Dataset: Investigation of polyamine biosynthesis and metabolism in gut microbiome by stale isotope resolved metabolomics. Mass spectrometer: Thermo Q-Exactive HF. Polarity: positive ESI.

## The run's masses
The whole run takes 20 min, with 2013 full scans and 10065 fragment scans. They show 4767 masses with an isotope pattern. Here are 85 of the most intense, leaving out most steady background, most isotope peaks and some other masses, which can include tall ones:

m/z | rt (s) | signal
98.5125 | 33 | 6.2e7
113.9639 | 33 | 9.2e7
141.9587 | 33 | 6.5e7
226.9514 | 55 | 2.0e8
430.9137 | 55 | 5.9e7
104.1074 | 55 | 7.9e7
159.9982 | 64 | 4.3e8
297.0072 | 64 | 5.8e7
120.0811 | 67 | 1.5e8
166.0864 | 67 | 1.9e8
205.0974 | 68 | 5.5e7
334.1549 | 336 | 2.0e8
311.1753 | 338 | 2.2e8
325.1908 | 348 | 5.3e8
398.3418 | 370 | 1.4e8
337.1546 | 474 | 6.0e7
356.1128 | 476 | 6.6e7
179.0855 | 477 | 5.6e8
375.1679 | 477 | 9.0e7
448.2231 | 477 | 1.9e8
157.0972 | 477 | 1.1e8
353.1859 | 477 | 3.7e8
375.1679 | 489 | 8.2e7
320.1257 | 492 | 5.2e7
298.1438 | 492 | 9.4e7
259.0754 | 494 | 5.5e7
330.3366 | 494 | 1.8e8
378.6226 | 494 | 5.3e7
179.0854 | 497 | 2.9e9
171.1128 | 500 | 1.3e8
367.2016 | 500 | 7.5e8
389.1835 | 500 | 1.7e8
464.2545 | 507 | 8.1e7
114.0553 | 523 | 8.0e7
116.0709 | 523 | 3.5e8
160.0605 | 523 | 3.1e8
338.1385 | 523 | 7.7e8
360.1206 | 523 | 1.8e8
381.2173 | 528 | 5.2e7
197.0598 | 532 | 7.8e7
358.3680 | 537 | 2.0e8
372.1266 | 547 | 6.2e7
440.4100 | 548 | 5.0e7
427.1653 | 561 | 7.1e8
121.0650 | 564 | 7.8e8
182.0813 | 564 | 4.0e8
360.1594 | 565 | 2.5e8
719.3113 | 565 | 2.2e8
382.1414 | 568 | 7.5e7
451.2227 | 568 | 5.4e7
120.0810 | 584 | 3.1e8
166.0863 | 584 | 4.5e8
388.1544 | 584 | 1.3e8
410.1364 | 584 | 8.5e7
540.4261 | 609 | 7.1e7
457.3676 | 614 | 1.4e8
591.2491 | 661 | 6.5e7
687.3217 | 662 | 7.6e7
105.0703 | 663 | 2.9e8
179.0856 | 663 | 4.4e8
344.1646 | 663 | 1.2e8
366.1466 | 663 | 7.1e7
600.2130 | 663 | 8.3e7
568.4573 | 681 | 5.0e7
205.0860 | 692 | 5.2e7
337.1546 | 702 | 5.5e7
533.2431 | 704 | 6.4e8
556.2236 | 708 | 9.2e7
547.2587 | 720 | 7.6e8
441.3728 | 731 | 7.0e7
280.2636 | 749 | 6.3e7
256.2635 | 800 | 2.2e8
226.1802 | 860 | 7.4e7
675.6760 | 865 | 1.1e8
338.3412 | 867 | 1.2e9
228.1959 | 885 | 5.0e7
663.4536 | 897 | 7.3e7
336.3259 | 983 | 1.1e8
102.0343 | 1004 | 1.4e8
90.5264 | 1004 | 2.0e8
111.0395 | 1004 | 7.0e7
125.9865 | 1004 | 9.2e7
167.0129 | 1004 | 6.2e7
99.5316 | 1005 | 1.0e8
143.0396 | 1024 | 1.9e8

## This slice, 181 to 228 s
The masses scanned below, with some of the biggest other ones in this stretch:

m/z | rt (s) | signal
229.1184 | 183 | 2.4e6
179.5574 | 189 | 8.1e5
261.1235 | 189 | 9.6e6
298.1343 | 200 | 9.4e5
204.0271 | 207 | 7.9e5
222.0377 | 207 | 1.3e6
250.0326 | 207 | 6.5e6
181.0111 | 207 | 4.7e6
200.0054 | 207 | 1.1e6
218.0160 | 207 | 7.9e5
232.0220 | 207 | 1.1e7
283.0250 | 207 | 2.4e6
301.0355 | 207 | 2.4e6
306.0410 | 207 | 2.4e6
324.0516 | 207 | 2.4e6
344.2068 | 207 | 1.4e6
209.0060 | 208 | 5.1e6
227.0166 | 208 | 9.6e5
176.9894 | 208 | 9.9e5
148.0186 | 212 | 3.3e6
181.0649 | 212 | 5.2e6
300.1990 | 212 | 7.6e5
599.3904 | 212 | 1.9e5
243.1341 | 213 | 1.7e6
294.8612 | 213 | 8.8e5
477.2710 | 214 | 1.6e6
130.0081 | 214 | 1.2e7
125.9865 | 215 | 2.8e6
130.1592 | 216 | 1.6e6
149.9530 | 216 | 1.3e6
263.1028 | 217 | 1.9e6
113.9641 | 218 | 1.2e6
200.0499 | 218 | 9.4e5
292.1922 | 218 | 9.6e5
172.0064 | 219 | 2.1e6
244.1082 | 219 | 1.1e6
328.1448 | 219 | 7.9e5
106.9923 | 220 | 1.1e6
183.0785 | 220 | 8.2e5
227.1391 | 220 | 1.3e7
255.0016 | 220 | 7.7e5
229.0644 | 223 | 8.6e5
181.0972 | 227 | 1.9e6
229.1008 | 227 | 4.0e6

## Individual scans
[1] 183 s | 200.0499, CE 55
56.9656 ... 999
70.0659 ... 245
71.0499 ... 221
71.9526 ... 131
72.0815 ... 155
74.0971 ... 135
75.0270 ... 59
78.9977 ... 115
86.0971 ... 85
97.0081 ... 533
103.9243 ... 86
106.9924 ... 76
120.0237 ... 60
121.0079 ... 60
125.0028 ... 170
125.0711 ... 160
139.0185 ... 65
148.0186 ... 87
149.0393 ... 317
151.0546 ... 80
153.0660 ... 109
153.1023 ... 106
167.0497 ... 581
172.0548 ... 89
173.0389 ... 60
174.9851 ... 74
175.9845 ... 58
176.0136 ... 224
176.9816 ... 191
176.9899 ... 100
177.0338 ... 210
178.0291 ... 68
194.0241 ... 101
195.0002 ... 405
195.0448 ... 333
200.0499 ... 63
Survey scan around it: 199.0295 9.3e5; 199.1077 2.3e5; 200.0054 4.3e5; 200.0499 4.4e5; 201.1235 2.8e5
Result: By mass alone: 153.0660 C7H9N2O2+, 125.0711 C6H9N2O+, 71.0499 C4H7O+, 70.0659 C4H8N+. Often a marker: 70.0659 (proline immonium); isomers are possible. The spectrum may be mixed.

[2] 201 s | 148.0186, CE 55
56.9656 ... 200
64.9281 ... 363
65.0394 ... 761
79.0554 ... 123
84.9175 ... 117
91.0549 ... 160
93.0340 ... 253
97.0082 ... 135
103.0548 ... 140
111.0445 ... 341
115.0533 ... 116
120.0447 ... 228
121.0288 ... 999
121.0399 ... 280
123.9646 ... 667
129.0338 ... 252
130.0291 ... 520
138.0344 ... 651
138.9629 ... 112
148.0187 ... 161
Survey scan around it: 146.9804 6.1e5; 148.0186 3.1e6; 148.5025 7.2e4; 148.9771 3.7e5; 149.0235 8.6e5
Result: Unknown.

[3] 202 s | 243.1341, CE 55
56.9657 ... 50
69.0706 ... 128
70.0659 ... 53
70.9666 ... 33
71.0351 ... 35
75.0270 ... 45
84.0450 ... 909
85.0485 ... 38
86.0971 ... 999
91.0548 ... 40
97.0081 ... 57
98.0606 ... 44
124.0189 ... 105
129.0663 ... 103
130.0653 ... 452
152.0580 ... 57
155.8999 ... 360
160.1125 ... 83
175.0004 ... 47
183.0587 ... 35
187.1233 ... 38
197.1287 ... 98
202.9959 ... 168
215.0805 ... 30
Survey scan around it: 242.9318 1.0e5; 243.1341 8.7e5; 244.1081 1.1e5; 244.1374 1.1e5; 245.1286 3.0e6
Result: Composition C11H19N2O4+; not identified further. Estimated probability 1.00. Class: Carboxylic acids and derivatives.

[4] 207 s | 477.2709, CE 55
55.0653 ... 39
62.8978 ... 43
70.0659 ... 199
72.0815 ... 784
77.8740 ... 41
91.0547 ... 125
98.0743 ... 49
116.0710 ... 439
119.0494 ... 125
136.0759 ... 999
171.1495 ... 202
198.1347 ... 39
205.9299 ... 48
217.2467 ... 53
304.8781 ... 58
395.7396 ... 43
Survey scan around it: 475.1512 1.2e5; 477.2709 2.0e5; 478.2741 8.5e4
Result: Assigned product ions: 136.0759 C8H10NO+, 72.0815 C4H10N+. Likely formula C24H36N4O6 ([M+H]+, ion C24H37N4O6+). Estimated probability 0.98.
Possible structures for C24H36N4O6 [M+H]+ (probability): CC(C)C(N)C(=O)NC(C(=O)NC(Cc1ccc(O)cc1)C(=O)N1CCCC1C(=O)O)C(C)C (in silico) (0.12) | not listed (0.88)

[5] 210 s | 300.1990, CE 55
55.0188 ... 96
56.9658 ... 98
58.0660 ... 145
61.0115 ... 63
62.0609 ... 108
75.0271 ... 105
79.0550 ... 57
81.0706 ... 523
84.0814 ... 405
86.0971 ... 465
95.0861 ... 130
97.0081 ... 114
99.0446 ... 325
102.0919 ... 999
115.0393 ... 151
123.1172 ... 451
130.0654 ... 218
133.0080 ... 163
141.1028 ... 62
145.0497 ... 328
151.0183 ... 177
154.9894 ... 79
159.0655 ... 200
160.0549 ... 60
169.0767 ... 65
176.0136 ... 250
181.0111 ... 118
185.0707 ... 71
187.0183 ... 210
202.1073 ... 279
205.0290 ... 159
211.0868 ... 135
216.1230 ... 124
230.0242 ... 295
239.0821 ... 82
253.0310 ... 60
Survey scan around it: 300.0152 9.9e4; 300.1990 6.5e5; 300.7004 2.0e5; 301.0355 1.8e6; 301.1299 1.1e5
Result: By mass alone: 123.1172 C9H15+, 102.0919 C5H12NO+, 86.0971 C5H12N+, 84.0814 C5H10N+, 81.0706 C6H9+. Often a marker: 86.0971 (leucine or isoleucine immonium), 84.0814 (lysine or pipecolate immonium); isomers are possible. Tentative formulas, best first: C16H30NO2S+, score 0.15.

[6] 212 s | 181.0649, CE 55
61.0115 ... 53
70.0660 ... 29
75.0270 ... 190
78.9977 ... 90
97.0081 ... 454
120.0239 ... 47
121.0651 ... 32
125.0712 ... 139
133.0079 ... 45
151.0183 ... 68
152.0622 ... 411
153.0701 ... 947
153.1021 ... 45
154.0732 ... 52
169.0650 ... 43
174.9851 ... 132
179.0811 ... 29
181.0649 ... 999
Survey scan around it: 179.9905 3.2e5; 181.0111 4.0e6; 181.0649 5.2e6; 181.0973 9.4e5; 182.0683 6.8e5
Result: Composition C13H9O+; not identified further. Estimated probability 0.94.
Possible structures for C13H8O [M+H]+ (probability): Fluorenone, O=C1c2ccccc2-c2ccccc21 (0.34) | not listed (0.66)

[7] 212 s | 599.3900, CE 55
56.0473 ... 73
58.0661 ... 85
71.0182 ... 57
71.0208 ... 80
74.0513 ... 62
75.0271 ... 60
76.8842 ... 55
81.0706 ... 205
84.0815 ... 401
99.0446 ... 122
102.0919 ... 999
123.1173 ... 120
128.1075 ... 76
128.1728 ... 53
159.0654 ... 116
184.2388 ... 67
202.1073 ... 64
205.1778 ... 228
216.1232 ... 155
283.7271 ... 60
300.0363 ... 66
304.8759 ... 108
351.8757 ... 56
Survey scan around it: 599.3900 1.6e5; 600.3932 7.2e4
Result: By mass alone: 123.1173 C9H15+, 102.0919 C5H12NO+, 99.0446 C5H7O2+, 84.0815 C5H10N+, 81.0706 C6H9+. Often a marker: 84.0815 (lysine or pipecolate immonium); isomers are possible.

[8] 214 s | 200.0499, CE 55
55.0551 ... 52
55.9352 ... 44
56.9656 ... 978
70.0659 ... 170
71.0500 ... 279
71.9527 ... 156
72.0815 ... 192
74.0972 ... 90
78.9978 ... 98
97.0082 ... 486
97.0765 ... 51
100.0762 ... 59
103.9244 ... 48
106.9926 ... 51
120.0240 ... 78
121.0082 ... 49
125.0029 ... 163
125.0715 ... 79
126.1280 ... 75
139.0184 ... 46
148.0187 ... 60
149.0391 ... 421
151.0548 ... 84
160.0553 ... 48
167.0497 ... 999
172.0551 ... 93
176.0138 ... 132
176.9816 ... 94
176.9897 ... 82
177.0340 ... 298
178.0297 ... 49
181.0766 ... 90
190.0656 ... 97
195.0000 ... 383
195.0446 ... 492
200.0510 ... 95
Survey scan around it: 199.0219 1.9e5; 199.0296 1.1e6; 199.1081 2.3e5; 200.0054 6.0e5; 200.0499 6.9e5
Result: By mass alone: 125.0715 C6H9N2O+, 100.0762 C5H10NO+, 97.0765 C5H9N2+, 70.0659 C4H8N+. Often a marker: 70.0659 (proline immonium); isomers are possible. The spectrum may be mixed.

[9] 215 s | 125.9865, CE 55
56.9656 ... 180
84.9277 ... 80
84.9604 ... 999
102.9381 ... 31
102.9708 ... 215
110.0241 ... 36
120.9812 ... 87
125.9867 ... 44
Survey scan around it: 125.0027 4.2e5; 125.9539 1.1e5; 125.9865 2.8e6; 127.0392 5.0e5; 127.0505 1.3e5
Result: Probably not a sample metabolite as such: calcium adduct ion, CaC3H4NO2+. Estimated probability 0.65.

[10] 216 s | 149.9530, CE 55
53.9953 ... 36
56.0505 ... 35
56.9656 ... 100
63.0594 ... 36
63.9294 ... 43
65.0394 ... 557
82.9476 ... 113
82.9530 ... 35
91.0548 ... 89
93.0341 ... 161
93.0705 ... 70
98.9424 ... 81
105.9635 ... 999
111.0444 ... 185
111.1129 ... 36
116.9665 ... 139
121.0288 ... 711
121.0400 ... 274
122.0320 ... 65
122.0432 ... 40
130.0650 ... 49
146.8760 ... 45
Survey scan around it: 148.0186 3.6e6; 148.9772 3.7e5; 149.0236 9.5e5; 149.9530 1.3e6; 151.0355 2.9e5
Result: Neutral losses: CO2 to 105.9635.

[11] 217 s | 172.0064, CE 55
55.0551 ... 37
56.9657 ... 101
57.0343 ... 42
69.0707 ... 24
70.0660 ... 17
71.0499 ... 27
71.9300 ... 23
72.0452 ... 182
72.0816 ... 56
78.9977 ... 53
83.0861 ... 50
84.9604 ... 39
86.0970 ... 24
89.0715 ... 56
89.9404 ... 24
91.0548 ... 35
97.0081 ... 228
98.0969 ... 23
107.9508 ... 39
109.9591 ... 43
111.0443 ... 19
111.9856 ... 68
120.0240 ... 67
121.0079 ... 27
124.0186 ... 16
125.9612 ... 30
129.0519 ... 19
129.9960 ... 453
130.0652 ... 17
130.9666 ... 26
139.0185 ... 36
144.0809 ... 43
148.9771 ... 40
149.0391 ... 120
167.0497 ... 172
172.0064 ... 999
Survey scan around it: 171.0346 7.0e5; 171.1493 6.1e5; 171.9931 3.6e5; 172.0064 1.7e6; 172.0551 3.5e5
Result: Neutral losses: C2H2O to 129.9960. The spectrum may be mixed.

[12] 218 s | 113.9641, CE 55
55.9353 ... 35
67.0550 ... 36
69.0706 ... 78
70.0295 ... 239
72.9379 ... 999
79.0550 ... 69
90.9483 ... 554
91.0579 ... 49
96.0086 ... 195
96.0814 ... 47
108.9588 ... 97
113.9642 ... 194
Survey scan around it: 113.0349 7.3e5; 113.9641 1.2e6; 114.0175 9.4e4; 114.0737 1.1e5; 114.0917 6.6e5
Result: No annotation.

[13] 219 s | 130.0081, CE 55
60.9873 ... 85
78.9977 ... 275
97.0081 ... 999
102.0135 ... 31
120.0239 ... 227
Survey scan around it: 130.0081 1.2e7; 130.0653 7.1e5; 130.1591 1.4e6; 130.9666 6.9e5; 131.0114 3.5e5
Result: Probably not a sample metabolite as such: aluminium adduct ion, AlC3H5NO3+. Estimated probability 0.52.

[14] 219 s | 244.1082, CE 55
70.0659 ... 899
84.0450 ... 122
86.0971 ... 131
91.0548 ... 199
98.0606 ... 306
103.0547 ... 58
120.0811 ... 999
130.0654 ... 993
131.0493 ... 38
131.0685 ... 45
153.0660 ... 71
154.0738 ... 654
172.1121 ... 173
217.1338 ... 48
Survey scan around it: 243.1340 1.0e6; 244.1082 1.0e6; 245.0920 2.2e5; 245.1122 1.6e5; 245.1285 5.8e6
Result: By mass alone: 130.0654 C9H8N+, 120.0811 C8H10N+, 98.0606 C5H8NO+, 91.0548 C7H7+, 70.0659 C4H8N+. Often a marker: 130.0654 (indole methylene), 120.0811 (phenylalanine immonium), 91.0548 (benzyl or tropylium); isomers are possible. Tentative formulas, best first: C13H14N3O2+, score 0.90. Top candidate: [M+H]+ of C13H13N3O2.

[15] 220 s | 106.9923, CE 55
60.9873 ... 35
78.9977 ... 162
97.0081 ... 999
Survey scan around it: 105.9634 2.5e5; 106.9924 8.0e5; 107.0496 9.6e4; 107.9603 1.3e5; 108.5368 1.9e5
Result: Probably not a sample metabolite as such: aluminium adduct ion, AlCH4O4+. Estimated probability 0.80.

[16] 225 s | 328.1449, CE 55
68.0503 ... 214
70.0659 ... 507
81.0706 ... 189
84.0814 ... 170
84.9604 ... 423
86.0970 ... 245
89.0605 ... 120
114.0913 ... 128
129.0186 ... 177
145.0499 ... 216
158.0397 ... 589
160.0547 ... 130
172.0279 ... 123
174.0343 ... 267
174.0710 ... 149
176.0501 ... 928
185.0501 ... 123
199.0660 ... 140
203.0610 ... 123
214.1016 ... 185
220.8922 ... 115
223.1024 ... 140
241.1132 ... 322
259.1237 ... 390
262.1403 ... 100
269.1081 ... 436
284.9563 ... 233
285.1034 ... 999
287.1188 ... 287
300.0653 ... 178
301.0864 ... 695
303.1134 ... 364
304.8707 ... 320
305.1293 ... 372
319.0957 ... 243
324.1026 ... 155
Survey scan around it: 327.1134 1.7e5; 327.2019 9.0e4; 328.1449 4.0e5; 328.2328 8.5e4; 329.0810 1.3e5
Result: By mass alone: 114.0913 C6H12NO+, 86.0970 C5H12N+, 84.0814 C5H10N+, 81.0706 C6H9+, 70.0659 C4H8N+. Often a marker: 86.0970 (leucine or isoleucine immonium), 84.0814 (lysine or pipecolate immonium), 70.0659 (proline immonium); isomers are possible.

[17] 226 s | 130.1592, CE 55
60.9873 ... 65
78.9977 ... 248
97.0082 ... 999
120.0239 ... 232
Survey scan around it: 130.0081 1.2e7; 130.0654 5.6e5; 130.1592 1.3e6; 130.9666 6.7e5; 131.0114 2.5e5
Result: Best ion formula, uncertain: C8H20N+. Some main peaks are unassigned, so the spectrum may be mixed. The spectrum may be mixed.

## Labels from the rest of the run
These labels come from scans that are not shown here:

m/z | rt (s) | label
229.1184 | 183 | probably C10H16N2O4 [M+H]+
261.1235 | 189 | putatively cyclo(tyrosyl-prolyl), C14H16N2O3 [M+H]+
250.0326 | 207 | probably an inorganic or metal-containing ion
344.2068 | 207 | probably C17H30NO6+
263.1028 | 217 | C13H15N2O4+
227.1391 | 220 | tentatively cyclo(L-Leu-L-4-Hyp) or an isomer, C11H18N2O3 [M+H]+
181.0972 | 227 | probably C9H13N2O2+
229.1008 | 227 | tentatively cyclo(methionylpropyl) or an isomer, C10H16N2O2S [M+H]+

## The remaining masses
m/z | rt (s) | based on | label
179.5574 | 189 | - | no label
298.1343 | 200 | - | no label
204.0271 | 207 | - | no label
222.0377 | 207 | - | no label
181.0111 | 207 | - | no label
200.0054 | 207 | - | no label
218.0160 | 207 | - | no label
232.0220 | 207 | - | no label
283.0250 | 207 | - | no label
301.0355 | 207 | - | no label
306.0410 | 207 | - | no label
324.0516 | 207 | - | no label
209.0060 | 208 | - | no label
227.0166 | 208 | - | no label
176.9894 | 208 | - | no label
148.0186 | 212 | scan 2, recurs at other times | no label (perhaps background, or a peak's tail)
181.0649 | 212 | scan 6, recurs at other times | C13H9O+ (perhaps background, or a peak's tail)
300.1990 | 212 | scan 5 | no label
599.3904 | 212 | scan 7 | no label
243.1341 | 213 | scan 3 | C11H19N2O4+
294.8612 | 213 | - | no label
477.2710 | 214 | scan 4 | probably C24H36N4O6 [M+H]+
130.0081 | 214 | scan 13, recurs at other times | probably an aluminium adduct ion (perhaps background, or a peak's tail)
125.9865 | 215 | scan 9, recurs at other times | probably a calcium adduct ion (perhaps background, or a peak's tail)
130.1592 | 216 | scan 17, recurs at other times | tentatively C8H20N+ (the spectrum may be mixed) (perhaps background, or a peak's tail)
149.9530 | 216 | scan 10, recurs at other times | no label (perhaps background, or a peak's tail)
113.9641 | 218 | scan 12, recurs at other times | no label (perhaps background, or a peak's tail)
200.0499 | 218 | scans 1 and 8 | no label
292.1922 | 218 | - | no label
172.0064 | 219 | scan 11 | no label
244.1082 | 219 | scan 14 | no label
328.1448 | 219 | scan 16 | no label
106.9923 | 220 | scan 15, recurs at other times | probably an aluminium adduct ion (perhaps background, or a peak's tail)
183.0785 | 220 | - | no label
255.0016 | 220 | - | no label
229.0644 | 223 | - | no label